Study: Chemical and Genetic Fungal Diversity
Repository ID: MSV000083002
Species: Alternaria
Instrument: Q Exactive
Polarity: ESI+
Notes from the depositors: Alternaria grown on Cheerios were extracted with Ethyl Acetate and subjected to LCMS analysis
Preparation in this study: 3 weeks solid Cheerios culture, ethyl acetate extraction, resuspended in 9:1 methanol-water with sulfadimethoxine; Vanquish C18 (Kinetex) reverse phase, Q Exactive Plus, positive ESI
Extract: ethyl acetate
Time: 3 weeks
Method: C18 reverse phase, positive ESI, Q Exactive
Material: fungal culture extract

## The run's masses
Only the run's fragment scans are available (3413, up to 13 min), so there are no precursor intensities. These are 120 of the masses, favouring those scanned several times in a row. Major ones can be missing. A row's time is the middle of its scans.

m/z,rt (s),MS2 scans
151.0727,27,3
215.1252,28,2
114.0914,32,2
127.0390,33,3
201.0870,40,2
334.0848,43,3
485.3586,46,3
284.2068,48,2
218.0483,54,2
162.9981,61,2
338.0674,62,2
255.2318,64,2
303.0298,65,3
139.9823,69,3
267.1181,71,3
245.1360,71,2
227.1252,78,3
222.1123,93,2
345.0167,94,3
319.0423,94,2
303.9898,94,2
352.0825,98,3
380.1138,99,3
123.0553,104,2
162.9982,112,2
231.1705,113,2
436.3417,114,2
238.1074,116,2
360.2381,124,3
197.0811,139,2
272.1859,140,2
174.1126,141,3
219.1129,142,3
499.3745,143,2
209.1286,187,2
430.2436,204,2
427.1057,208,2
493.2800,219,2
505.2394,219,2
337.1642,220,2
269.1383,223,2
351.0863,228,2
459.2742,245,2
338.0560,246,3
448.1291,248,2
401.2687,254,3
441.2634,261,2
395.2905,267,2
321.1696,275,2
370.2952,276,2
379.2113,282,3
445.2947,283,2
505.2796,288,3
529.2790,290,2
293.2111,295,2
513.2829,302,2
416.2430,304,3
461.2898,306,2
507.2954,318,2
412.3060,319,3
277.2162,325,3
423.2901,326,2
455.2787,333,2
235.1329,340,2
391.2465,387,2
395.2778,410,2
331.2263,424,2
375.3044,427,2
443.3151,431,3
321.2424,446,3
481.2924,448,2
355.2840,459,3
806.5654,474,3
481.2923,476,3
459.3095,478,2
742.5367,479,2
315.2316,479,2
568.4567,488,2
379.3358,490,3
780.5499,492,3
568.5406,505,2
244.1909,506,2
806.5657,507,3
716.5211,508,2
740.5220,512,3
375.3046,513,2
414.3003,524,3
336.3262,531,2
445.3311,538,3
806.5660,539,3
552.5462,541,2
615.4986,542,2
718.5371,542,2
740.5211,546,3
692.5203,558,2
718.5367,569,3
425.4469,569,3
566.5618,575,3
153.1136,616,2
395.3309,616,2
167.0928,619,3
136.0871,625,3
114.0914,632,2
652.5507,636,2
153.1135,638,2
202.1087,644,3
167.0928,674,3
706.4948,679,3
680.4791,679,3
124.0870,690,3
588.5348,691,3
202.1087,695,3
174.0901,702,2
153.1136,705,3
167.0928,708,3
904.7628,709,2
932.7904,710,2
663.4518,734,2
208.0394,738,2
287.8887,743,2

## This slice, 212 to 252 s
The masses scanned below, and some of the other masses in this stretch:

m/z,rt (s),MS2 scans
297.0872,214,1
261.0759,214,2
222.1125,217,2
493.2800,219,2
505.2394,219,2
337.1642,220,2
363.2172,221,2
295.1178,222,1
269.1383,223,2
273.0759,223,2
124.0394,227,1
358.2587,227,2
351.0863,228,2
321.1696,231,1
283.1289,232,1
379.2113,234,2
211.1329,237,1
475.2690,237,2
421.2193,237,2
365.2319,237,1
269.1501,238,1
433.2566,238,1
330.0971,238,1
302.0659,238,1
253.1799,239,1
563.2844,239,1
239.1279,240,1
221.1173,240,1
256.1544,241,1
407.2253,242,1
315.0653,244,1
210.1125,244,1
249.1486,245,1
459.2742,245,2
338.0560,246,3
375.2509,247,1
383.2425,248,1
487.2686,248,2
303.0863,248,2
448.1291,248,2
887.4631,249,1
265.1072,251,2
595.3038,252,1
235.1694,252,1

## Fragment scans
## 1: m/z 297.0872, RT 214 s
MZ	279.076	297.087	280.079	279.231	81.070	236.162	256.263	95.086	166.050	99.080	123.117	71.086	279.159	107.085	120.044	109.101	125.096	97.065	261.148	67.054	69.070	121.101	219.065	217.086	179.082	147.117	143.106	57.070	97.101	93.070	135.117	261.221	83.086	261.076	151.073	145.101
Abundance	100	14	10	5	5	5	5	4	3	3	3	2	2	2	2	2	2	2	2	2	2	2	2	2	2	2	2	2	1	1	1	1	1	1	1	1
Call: Ion C16H13N2O4+, likely [M+H]+ of C16H12N2O4; structure open.
Possible structures for C16H12N2O4 [M+H]+ (probability):
3-hydroxy-3-(3-hydroxy-2-oxo-1H-indol-3-yl)-1H-indol-2-one, O=C1Nc2ccccc2C1(O)C1(O)C(=O)Nc2ccccc21 12%
something else 88%

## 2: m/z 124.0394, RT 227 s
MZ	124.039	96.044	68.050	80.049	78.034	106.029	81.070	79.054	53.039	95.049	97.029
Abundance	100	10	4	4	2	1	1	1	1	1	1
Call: Tentative: nicotinic acid (C6H5NO2, [M+H]+), O=C(O)c1cccnc1, or a close isomer. Ambiguous: Isonicotinic acid (O=C(O)c1ccncc1) fits too. Class: Pyridines and derivatives.

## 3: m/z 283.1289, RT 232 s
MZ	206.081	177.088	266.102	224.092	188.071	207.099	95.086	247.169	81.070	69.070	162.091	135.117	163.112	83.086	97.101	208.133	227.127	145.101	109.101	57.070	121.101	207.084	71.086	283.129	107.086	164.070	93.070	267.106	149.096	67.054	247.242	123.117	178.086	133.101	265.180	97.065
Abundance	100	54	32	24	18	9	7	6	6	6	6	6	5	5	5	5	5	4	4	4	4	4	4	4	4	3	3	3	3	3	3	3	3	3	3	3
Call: Precursor loses NH3 to 266.102. Tentative composition C13H19N2O5+.

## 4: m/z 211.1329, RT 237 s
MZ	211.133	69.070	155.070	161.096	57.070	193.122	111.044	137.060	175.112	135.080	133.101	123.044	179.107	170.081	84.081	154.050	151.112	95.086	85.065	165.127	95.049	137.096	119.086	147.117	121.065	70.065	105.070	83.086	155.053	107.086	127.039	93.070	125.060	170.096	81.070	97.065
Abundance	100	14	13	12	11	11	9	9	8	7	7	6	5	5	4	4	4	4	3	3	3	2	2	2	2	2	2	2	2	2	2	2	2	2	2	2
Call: Fragment formulas: 161.096 C11H13O+, 155.070 C8H11O3+, 69.070 C5H9+. Level 4: C12H19O3+.

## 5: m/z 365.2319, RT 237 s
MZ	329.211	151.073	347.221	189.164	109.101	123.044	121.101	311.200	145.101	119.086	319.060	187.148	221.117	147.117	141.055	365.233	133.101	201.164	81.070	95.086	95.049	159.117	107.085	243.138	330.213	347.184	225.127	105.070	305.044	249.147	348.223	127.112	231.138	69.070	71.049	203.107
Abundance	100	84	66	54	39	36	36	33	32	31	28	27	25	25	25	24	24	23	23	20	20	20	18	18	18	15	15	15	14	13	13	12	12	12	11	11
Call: Peaks explained: 347.221 C21H31O4+, 329.211 C21H29O3+, 189.164 C14H21+. Ion C21H33O5+, likely [M+H]+ of C21H32O5; structure open.

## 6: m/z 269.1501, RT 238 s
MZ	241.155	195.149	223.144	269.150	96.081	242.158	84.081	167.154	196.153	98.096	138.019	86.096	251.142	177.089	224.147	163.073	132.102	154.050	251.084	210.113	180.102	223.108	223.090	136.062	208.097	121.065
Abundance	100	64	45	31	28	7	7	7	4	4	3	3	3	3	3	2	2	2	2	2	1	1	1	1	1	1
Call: Assigned ions: 241.155 C12H21N2O3+, 195.149 C11H19N2O+. Ion C13H21N2O4+, likely [M+H]+ of C13H20N2O4; structure open.
Possible structures for C13H20N2O4 [M+H]+ (probability):
Gramipiperazine B, CCC(C)C1NC(=O)C2CCCC(C(=O)O)N2C1=O 25%
CC(C)CC1NC(=O)C2CCCC(C(=O)O)N2C1=O (in silico) 3%
something else 72%

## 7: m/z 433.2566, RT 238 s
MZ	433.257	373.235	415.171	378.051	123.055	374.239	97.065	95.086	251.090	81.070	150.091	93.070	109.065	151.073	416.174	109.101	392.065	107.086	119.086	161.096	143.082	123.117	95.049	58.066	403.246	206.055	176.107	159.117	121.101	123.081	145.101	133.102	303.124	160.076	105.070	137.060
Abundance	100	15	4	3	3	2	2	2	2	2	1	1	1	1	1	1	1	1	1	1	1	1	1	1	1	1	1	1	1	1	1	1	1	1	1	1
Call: Composition C23H38NaO6+; not identified further.

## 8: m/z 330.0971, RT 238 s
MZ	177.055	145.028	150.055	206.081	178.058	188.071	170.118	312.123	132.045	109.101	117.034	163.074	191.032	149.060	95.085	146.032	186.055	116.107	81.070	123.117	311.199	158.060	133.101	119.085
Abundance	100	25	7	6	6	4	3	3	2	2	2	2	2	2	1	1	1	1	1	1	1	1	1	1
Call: Composition C17H16NO6+; not identified further. Likely class: Cinnamic acids and derivatives.

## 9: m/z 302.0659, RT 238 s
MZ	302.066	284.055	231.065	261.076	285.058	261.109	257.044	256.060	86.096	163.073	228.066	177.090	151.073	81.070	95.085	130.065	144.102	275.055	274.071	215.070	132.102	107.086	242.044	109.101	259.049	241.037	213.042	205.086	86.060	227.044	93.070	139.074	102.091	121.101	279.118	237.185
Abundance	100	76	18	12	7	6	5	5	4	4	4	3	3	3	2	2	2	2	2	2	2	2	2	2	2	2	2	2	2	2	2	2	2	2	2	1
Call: Ion C15H12NO6+, likely [M+H]+ of C15H11NO6; structure open.

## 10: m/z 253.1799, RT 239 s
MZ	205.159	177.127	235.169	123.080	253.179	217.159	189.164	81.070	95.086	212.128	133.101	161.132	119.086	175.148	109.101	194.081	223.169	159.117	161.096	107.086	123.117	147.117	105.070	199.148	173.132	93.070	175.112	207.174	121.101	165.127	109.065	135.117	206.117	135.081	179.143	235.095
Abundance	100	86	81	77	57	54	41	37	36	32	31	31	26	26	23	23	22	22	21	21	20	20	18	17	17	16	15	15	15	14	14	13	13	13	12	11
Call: Composition C15H25O3+; not identified further.

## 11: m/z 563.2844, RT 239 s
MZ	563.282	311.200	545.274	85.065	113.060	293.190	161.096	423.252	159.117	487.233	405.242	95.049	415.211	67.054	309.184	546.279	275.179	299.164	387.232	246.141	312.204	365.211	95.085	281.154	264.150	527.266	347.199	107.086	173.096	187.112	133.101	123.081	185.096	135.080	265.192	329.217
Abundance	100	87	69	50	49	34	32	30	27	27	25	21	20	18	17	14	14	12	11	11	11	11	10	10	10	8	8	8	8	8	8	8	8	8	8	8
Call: Tentative composition C30H43O10+.

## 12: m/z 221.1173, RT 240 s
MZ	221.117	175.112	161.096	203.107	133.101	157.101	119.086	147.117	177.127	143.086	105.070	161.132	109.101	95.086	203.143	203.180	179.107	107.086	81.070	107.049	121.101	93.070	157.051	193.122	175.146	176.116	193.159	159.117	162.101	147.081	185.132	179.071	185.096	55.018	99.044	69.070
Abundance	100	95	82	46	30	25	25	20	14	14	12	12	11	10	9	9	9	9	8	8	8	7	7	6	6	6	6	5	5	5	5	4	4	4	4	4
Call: Fragments: 175.112 C12H15O+, 161.096 C11H13O+. Composition C13H17O3+; not identified further.

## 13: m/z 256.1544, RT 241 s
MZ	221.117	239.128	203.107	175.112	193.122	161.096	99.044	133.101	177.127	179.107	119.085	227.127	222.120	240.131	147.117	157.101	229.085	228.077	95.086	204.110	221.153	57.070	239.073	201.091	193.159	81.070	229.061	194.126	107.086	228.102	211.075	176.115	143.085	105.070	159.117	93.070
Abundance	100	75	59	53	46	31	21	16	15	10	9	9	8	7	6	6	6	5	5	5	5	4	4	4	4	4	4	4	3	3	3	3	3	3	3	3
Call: Assigned ions: 239.128 C13H19O4+, 221.117 C13H17O3+, 203.107 C13H15O2+, 175.112 C12H15O+. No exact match. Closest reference: Ambrosic acid, C=C(C(=O)O)C1CC2(C)C(=O)CCC23OC1CC3C ([M+NH4]+ 282.1700), shifted by -26.0157 (-C2H2). That gives C13H18O4 ([M+NH4]+). Treat the relationship as a lead only.

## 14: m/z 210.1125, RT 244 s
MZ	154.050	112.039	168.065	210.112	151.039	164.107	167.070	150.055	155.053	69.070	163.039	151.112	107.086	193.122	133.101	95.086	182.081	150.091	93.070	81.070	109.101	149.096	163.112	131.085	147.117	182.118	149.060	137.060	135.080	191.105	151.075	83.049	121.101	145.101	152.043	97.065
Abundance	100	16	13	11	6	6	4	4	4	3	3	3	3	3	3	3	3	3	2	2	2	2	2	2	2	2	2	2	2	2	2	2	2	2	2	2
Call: Composition C11H16NO3+; not identified further.

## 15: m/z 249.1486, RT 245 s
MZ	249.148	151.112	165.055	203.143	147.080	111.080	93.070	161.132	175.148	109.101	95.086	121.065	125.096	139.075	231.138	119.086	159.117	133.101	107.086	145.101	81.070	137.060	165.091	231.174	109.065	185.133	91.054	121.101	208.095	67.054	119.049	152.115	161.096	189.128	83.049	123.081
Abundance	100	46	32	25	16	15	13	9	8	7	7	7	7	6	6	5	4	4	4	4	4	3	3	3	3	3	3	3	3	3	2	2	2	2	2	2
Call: Fragment formulas: 165.055 C9H9O3+, 151.112 C10H15O+. Composition C15H21O3+; not identified further.

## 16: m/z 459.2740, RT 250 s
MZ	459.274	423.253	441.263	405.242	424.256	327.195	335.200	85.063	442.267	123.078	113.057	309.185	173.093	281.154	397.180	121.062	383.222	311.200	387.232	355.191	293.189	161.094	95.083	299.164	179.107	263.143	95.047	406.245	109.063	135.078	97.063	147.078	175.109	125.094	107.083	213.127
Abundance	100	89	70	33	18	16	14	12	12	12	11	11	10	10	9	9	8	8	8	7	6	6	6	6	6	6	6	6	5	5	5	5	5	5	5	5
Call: Composition C27H39O6+; not identified further. Likely class: Steroids and steroid derivatives.

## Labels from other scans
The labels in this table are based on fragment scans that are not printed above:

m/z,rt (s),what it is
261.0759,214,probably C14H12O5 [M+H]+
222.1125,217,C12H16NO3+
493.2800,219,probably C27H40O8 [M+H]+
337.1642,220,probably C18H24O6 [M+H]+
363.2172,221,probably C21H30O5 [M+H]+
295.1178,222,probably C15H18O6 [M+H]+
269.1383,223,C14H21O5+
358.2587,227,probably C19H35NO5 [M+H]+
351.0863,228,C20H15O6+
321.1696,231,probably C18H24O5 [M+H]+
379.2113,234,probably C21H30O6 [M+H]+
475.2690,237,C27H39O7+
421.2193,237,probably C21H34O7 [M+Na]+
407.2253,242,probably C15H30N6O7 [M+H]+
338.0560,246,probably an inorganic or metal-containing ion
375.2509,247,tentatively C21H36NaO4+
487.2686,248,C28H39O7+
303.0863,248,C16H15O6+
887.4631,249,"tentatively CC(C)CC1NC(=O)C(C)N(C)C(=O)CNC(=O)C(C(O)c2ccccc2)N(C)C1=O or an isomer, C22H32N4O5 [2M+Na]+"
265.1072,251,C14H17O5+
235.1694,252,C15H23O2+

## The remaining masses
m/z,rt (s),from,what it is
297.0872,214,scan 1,probably C16H12N2O4 [M+H]+
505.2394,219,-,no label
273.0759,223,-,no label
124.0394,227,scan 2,"tentatively nicotinic acid or an isomer, C6H5NO2 [M+H]+"
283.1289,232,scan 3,tentatively C13H19N2O5+
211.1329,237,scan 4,C12H19O3+
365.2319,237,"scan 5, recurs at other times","probably C21H32O5 [M+H]+ (perhaps background, or a peak's tail)"
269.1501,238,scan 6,probably C13H20N2O4 [M+H]+
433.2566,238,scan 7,C23H38NaO6+
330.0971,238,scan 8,C17H16NO6+
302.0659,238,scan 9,probably C15H11NO6 [M+H]+
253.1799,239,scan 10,C15H25O3+
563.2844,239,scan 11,tentatively C30H43O10+
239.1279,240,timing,probably [M+H]+ of the molecule that gives 256.1544 (C13H18O4)
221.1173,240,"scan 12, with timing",probably [M+H-H2O]+ of the molecule that gives 256.1544 (C13H18O4)
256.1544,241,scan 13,probably C13H18O4 [M+NH4]+
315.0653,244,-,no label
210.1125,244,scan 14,C11H16NO3+
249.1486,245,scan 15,C15H21O3+
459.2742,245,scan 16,C27H39O6+
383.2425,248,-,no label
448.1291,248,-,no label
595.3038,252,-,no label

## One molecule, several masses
- At 241 s, 3 masses probably come from one molecule, C13H18O4: 256.1544 [M+NH4]+, 239.1279 [M+H]+ and 221.1173 [M+H-H2O]+.